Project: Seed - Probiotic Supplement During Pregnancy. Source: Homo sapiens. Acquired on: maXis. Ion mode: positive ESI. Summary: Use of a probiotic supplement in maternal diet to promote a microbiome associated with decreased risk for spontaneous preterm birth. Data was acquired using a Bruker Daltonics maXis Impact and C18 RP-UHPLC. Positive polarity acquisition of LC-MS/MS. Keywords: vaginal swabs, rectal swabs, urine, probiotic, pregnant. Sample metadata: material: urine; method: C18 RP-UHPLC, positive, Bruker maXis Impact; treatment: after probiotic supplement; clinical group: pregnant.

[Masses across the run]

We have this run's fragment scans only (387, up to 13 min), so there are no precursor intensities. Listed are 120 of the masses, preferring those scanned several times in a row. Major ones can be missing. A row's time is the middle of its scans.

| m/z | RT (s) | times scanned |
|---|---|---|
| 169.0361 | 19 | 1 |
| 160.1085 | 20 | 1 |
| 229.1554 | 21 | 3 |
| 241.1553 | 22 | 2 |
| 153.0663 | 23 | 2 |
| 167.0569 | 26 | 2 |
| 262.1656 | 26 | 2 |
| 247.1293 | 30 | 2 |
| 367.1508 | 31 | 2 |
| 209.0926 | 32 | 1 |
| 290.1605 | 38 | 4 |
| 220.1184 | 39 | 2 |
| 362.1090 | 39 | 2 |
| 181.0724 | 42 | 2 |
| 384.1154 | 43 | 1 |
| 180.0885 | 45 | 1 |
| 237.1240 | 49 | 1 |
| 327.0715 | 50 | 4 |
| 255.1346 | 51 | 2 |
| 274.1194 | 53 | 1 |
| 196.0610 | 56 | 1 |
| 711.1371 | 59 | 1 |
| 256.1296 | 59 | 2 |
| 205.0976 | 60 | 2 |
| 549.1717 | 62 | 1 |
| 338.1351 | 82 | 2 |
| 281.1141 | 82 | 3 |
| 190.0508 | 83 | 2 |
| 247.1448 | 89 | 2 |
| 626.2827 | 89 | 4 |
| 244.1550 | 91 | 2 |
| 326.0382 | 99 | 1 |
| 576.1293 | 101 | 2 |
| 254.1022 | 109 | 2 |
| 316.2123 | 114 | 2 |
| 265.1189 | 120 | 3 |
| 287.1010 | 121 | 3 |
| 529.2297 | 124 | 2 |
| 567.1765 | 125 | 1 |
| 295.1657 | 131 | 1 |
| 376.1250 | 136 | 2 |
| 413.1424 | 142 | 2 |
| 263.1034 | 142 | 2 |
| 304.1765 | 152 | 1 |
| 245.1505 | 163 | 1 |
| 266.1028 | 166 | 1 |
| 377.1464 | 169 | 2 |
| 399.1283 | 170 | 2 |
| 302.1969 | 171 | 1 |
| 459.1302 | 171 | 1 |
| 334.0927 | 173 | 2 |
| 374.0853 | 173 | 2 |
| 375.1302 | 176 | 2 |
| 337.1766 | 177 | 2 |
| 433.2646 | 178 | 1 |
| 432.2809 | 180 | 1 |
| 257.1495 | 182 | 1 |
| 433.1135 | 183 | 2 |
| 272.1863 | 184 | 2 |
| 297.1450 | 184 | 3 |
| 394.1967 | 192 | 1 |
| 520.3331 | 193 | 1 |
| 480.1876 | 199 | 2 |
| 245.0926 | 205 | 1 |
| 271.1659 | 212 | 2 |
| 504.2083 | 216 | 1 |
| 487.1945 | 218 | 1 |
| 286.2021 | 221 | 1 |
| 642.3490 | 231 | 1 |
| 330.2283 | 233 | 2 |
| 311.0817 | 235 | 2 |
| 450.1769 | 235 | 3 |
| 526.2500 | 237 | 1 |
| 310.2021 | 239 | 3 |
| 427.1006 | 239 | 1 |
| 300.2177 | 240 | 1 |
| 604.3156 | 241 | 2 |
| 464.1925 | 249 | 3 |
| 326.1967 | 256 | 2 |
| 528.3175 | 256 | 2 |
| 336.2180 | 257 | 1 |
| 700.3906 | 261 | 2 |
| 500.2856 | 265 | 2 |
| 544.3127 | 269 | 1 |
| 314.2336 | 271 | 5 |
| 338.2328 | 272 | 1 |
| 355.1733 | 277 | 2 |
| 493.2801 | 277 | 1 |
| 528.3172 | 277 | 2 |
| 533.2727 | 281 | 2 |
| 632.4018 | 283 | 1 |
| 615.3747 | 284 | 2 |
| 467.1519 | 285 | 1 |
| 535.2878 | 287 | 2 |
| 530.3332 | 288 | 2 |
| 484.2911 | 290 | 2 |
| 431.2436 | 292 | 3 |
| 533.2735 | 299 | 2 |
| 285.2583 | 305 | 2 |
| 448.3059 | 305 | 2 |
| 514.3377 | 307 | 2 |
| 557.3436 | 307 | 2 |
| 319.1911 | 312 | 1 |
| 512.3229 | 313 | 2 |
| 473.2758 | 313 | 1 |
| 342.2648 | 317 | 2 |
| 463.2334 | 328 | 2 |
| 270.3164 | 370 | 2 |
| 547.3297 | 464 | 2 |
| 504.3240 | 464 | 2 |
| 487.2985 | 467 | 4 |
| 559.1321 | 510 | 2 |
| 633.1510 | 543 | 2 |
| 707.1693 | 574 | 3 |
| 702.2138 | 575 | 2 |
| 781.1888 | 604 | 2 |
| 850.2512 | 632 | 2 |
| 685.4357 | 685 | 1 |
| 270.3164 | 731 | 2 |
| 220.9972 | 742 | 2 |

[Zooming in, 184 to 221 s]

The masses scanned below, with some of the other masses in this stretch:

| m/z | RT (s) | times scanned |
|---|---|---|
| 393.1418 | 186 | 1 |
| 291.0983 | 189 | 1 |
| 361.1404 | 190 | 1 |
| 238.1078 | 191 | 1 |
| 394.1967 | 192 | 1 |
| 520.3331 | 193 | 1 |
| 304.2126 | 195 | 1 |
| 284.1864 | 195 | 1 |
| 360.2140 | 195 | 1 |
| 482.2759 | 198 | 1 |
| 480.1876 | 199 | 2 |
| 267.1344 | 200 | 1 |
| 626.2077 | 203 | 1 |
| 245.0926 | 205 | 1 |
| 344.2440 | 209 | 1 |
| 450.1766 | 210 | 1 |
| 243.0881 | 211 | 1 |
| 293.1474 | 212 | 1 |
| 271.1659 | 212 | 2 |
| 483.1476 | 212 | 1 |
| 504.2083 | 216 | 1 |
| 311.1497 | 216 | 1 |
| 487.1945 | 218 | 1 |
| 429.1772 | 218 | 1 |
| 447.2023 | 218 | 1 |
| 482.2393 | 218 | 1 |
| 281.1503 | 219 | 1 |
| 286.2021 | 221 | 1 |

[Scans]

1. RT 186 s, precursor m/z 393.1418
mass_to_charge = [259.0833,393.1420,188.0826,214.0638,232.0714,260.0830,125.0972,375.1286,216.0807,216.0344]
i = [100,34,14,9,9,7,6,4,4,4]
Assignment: Ion C17H21N4O7+, likely [M+H]+ of C17H20N4O7; structure open. Estimated probability 0.95. Likely class: Pteridines and derivatives.
Assigned peaks: 125.0972 = C8H13O+ | 188.0826 = C10H10N3O+ | 216.0807 = C16H10N+ | 232.0714 = C11H10N3O3+ | 259.0833 = C12H11N4O3+ | 260.0830 = C16H10N3O+ | 393.1420 = C17H21N4O7+ precursor
Chance of each structure for C17H20N4O7 [M+H]+: Cc1cc2nc3c(=O)[nH]c(=O)nc-3n(CC(O)C(O)C(O)CO)c2cc1CO (17%) | Riboflavol, Cc1cc2nc3c(=O)n(O)c(=O)nc-3n(CC(O)C(O)C(O)CO)c2cc1C (10%) | Cc1cc2c(nc3c(=O)[nH]c(=O)nc-3n2CC(O)C(O)C(O)CO)c(O)c1C (in silico) (6%) | Cc1cc2nc3c(=O)[nH]c(=O)nc-3n(CC(O)C(O)C(O)CO)c2c(O)c1C (in silico) (4%) | none of these (63%)

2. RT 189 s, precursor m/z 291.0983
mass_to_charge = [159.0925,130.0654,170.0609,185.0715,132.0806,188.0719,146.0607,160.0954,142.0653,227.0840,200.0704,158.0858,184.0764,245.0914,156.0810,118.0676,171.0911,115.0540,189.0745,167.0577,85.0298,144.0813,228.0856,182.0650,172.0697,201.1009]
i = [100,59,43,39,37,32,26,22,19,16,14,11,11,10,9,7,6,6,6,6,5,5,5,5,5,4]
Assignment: [M+H]+ of C14H14N2O5; best candidate, uncertain: Malonyltryptophan, O=C(O)CC(=O)NC(Cc1c[nH]c2ccccc12)C(=O)O. Estimated probability 0.65. Likely class: Carboxylic acids and derivatives.
Assigned peaks: 115.0540 = C9H7+ | 130.0654 = C9H8N+ | 132.0806 = C9H10N+ | 142.0653 = C10H8N+ | 144.0813 = C10H10N+ | 146.0607 = C9H8NO+ | 156.0810 = C11H10N+ | 159.0925 = C10H11N2+ | 170.0609 = C11H8NO+ | 184.0764 = C12H10NO+ | 185.0715 = C11H9N2O+ | 188.0719 = C11H10NO2+ | 200.0704 = C12H10NO2+
Chance of each structure for C14H14N2O5 [M+H]+: Malonyltryptophan, O=C(O)CC(=O)NC(Cc1c[nH]c2ccccc12)C(=O)O (65%) | none of these (35%)

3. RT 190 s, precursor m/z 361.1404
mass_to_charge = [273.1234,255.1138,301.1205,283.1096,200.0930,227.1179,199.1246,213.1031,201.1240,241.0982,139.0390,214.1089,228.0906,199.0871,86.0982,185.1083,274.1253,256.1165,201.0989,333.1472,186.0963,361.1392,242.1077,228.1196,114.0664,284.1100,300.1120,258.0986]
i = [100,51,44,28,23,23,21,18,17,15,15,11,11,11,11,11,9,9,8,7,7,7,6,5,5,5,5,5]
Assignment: Ion C18H21N2O6+, likely [M+H]+ of C18H20N2O6; structure open. Estimated probability 0.84.
Assigned peaks: 139.0390 = C7H7O3+ | 185.1083 = C12H13N2+ | 199.0871 = C12H11N2O+ | 200.0930 = C9H14NO4+ | 213.1031 = C13H13N2O+ | 214.1089 = C10H16NO4+ | 227.1179 = C14H15N2O+ | 228.0906 = C13H12N2O2+• | 241.0982 = C14H13N2O2+ | 255.1138 = C15H15N2O2+ | 258.0986 = C11H16NO6+ | 273.1234 = C15H17N2O3+ | 361.1392 = C18H21N2O6+ precursor

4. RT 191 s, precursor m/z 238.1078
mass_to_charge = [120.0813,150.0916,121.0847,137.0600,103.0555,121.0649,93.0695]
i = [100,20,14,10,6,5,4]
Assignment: [M+H]+ of C12H15NO4, probably N-lactoyl-phenylalanine, CC(O)C(=O)NC(Cc1ccccc1)C(=O)O. Estimated probability 0.89.
Assigned peaks: 93.0695 = C7H9+ (piece *Cc1ccccc1) | 103.0555 = C8H7+ | 120.0813 = C8H10N+ phenylalanine immonium | 121.0649 = C8H9O+ | 137.0600 = C8H9O2+ | 150.0916 = C9H12NO+
Chance of each structure for C12H15NO4 [M+H]+: N-lactoyl-phenylalanine, CC(O)C(=O)NC(Cc1ccccc1)C(=O)O (89%) | none of these (11%)

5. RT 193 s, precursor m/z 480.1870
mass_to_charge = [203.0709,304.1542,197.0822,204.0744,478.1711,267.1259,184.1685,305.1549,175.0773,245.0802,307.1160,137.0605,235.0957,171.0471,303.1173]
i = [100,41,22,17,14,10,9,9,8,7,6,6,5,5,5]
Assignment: Losses from the precursor: C6H8O6 to 304.1542. By mass alone: 137.0605 C8H9O2+.

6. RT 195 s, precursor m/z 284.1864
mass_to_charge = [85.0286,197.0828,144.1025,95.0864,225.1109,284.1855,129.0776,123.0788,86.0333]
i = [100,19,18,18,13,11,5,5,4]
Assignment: Composition C15H26NO4+; not identified further. This scan alone may not settle the call. Estimated probability 0.97.
Assigned peaks: 85.0286 = C4H5O2+ | 95.0864 = C7H11+ | 144.1025 = C7H14NO2+ | 284.1855 = C15H26NO4+ precursor

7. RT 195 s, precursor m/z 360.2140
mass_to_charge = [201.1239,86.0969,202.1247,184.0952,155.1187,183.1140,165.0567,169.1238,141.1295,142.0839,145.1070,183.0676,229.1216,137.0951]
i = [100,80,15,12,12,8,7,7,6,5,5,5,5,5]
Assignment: Tentatively Asp-Ile-Ile, CCC(C)C(NC(=O)C(NC(=O)C(N)CC(=O)O)C(C)CC)C(=O)O or a related isomer (C16H29N3O6, [M+H]+). Estimated probability 0.51.
Assigned peaks: 86.0969 = C5H12N+ | 155.1187 = C8H15N2O+ | 183.1140 = C9H15N2O2+ | 201.1239 = C9H17N2O3+

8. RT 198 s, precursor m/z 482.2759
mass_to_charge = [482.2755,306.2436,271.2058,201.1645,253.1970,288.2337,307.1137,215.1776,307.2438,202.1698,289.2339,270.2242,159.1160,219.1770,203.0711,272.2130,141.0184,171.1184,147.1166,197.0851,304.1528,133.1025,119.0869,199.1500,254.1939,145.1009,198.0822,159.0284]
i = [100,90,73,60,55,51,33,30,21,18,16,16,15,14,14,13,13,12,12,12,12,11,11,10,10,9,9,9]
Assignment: Ion C25H40NO8+, likely [M+H]+ of C25H39NO8; structure open. Estimated probability 0.89.
Assigned peaks: 133.1025 = C10H13+ | 141.0184 = C6H5O4+ | 145.1009 = C11H13+ | 147.1166 = C11H15+ | 159.0284 = C6H7O5+ | 201.1645 = C15H21+ | 203.0711 = C12H11O3+ | 271.2058 = C19H27O+ | 288.2337 = C19H30NO+ | 306.2436 = C19H32NO2+ | 307.2438 = C23H31+ | 482.2755 = C25H40NO8+ precursor

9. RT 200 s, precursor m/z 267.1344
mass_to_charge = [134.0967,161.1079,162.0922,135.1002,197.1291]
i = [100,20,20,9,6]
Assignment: Ion C13H19N2O4+, likely [M+H]+ of C13H18N2O4; structure open. Estimated probability 0.83. Likely class: Carboxylic acids and derivatives. This scan alone may not settle the call.
Assigned peaks: 134.0967 = C9H12N+ | 161.1079 = C10H13N2+ | 162.0922 = C10H12NO+ | 197.1291 = C10H17N2O2+
Chance of each structure for C13H18N2O4 [M+H]+: CC(=O)NC(CCCCn1cccc1C=O)C(=O)O (in silico) (16%) | none of these (84%)

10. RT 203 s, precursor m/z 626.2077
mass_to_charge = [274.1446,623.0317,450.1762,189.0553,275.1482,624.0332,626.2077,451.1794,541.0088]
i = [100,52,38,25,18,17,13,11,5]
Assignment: Ion C28H36NO15+, likely [M+H]+ of C28H35NO15; structure open. Estimated probability 0.91.
Assigned peaks: 189.0553 = C11H9O3+ | 274.1446 = C16H20NO3+ | 450.1762 = C22H28NO9+ | 626.2077 = C28H36NO15+ precursor

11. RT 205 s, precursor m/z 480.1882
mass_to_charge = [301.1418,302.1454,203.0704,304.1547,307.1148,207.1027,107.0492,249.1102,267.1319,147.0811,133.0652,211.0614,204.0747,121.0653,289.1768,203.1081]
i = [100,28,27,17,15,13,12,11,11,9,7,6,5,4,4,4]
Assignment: Losses from the precursor: C6H8O6 to 304.1547. By mass alone: 107.0492 C7H7O+.

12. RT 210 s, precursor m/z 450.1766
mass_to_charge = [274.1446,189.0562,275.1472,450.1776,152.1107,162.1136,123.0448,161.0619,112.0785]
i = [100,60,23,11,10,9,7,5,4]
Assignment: Losses from the precursor: C6H8O6 to 274.1446. By mass alone: 123.0448 C7H7O2+.

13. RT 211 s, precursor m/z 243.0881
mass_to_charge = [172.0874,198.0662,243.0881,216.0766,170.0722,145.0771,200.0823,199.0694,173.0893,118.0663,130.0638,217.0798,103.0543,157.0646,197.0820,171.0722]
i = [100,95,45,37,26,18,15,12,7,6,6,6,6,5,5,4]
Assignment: Level 2: lumichrome | C12H10N4O2 | [M+H]+ | Cc1cc2nc3[nH]c(=O)[nH]c(=O)c3nc2cc1C. Belongs to Organoheterocyclic compounds > Pteridines and derivatives.
Assigned peaks: 103.0543 = C8H7+ | 118.0663 = C8H8N+ | 145.0771 = C9H9N2+ | 170.0722 = C10H8N3+ | 172.0874 = C10H10N3+ | 197.0820 = C11H9N4+ | 198.0662 = C11H8N3O+ | 200.0823 = C11H10N3O+ | 216.0766 = C11H10N3O2+ | 243.0881 = C12H11N4O2+ precursor

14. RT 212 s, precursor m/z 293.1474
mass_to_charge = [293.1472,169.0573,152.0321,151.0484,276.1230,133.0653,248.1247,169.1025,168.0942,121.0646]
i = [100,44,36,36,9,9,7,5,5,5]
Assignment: Composition C13H22N2NaO4+; not identified further. Estimated probability 1.00. Likely class: Carboxylic acids and derivatives.
Assigned peaks: 121.0646 = C8H9O+ | 133.0653 = C9H9O+ | 151.0484 = C5H8N2NaO2+ | 152.0321 = C5H7NNaO3+ | 293.1472 = C13H22N2NaO4+ precursor

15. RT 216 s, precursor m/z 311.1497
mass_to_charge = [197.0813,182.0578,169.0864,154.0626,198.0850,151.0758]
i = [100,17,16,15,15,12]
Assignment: Ion C16H23O6+, likely [M+H]+ of C16H22O6; structure open. Estimated probability 0.77.
Assigned peaks: 151.0758 = C9H11O2+ | 154.0626 = C8H10O3+• | 169.0864 = C9H13O3+ | 182.0578 = C9H10O4+• | 197.0813 = C10H13O4+
Chance of each structure for C16H22O6 [M+H]+: COC1=C(OC)C(=O)C(CCC(C)CCC(=O)O)=C(C)C1=O (23%) | COc1c(O)c(C)c2c(c1OC)OC(C)(CCC(=O)O)CC2 (14%) | none of these (63%)

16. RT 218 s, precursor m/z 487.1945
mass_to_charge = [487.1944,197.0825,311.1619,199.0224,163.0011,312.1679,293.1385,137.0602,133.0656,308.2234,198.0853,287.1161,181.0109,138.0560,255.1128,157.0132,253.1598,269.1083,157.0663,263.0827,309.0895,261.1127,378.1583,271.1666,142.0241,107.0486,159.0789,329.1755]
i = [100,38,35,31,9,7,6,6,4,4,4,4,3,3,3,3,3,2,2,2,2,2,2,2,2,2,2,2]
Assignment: Ion formula probably C24H32NaO9+. Estimated probability 0.62.
Assigned peaks: 107.0486 = C7H7O+ | 133.0656 = C9H9O+ | 137.0602 = C8H9O2+ | 157.0132 = C6H5O5+ | 159.0789 = C9H12NaO+ | 163.0011 = C6H4NaO4+ | 181.0109 = C6H6NaO5+ | 199.0224 = C6H8NaO6+ | 253.1598 = C18H21O+ | 261.1127 = C15H17O4+ | 293.1385 = C16H21O5+ | 311.1619 = C18H24NaO3+ | 329.1755 = C20H25O4+ | 487.1944 = C24H32NaO9+ precursor

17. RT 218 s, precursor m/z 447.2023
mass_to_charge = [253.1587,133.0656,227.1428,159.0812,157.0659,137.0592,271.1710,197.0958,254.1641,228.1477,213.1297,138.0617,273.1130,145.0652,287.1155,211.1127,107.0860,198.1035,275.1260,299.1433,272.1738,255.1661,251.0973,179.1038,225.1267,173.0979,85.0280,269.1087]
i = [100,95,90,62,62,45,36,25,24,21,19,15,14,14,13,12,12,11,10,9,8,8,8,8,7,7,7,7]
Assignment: Composition C24H31O8+; not identified further. Estimated probability 0.91. Likely class: Steroids and steroid derivatives.
Assigned peaks: 85.0280 = C4H5O2+ | 107.0860 = C8H11+ | 133.0656 = C9H9O+ | 137.0592 = C8H9O2+ | 145.0652 = C10H9O+ | 157.0659 = C11H9O+ | 159.0812 = C11H11O+ | 197.0958 = C14H13O+ | 198.1035 = C14H14O+• | 211.1127 = C15H15O+ | 227.1428 = C16H19O+ | 253.1587 = C18H21O+ | 271.1710 = C18H23O2+ | 273.1130 = C16H17O4+ | 299.1433 = C22H19O+

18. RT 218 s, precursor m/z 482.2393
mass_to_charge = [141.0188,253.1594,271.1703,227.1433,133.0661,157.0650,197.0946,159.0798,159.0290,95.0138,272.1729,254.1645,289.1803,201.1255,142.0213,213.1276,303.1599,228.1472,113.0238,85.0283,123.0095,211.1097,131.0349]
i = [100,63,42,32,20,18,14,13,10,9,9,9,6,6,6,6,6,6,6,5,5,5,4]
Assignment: 16-Glucuronide-estriol, CC12CCC3c4ccc(O)cc4CCC3C1CC(OC1OC(C(=O)O)C(O)C(O)C1O)C2O or a close isomer (C24H32O9, [M+NH4]+). Estimated probability 0.95. Likely class: Steroids and steroid derivatives.
Assigned peaks: 85.0283 = C4H5O2+ | 95.0138 = C5H3O2+ | 113.0238 = C5H5O3+ | 131.0349 = C5H7O4+ | 133.0661 = C9H9O+ | 141.0188 = C6H5O4+ | 157.0650 = C11H9O+ | 159.0290 = C6H7O5+ | 213.1276 = C15H17O+ | 227.1433 = C16H19O+ | 253.1594 = C18H21O+ | 271.1703 = C18H23O2+ | 289.1803 = C18H25O3+ | 303.1599 = C18H23O4+
Chance of each structure for C24H32O9 [M+NH4]+: 16-Glucuronide-estriol, CC12CCC3c4ccc(O)cc4CCC3C1CC(OC1OC(C(=O)O)C(O)C(O)C1O)C2O (25%) | 16alpha,17alpha-estriol 17-O-(beta-glucuronate), CC12CCC3c4ccc(O)cc4CCC3C1CC(O)C2OC1OC(C(=O)O)C(O)C(O)C1O (22%) | estriol 3-glucuronide, CC12CCC3c4ccc(OC5OC(C(=O)O)C(O)C(O)C5O)cc4CCC3C1CC(O)C2O (17%) | CC12CCC3c4ccc(O)cc4CCC3C1CCC2(O)OC1OC(C(=O)O)C(O)C(O)C1O (5%) | none of these (31%)

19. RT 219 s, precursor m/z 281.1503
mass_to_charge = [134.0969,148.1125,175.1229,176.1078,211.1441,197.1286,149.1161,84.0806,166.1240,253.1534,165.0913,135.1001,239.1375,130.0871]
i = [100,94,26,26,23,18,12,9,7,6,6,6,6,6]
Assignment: Ion C14H21N2O4+, likely [M+H]+ of C14H20N2O4; structure open. Estimated probability 0.83.
Assigned peaks: 84.0806 = C5H10N+ | 130.0871 = C6H12NO2+ | 134.0969 = C9H12N+ | 148.1125 = C10H14N+ | 165.0913 = C10H13O2+ | 166.1240 = C10H16NO+ | 175.1229 = C11H15N2+ | 176.1078 = C11H14NO+ | 197.1286 = C10H17N2O2+ | 211.1441 = C11H19N2O2+
Chance of each structure for C14H20N2O4 [M+H]+: CC(=O)NC(CCCCn1c(C)ccc1C=O)C(=O)O (in silico) (17%) | none of these (83%)

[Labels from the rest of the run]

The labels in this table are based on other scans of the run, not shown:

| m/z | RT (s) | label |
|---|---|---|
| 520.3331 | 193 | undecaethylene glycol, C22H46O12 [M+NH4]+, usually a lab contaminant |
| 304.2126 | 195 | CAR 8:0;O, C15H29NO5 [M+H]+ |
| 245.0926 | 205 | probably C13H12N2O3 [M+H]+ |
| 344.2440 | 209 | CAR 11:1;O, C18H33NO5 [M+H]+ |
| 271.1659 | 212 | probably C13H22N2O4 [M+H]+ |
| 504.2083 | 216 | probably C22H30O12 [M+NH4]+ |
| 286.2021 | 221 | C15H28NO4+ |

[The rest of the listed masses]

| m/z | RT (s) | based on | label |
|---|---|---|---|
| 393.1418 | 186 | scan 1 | probably C17H20N4O7 [M+H]+ |
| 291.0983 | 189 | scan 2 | tentatively Malonyltryptophan, C14H14N2O5 [M+H]+ |
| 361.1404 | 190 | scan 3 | probably C18H20N2O6 [M+H]+ |
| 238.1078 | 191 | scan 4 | likely N-lactoyl-phenylalanine, C12H15NO4 [M+H]+ |
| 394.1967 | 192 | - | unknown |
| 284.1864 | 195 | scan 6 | probably C15H26NO4+ |
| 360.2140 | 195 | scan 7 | tentatively Asp-Ile-Ile or an isomer, C16H29N3O6 [M+H]+ |
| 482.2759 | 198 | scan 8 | probably C25H39NO8 [M+H]+ |
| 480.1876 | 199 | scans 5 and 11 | unknown |
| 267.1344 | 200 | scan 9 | probably C13H18N2O4 [M+H]+ |
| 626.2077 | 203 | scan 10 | probably C28H35NO15 [M+H]+ |
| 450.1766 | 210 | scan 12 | unknown |
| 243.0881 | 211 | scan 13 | putatively lumichrome, C12H10N4O2 [M+H]+ |
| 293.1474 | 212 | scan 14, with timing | probably [M+Na]+ of the molecule that gives 271.1659 (C13H22N2O4) |
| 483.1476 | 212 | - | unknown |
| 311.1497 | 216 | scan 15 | probably C16H22O6 [M+H]+ |
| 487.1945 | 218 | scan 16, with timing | probably [M+Na]+ of the molecule that gives 482.2393 (16-Glucuronide-estriol or an isomer) |
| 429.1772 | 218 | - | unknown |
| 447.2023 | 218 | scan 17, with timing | probably [M+H-H2O]+ of the molecule that gives 482.2393 (16-Glucuronide-estriol or an isomer) |
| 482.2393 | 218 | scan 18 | 16-Glucuronide-estriol or an isomer, C24H32O9 [M+NH4]+ |
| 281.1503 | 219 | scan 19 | probably C14H20N2O4 [M+H]+ |

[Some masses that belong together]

- At 212 s, 2 masses probably come from one molecule, C13H22N2O4: 271.1659 [M+H]+ and 293.1474 [M+Na]+.
- At 218 s, 3 masses probably come from one molecule, 16-Glucuronide-estriol or an isomer (C24H32O9): 482.2393 [M+NH4]+, 487.1945 [M+Na]+ and 447.2023 [M+H-H2O]+.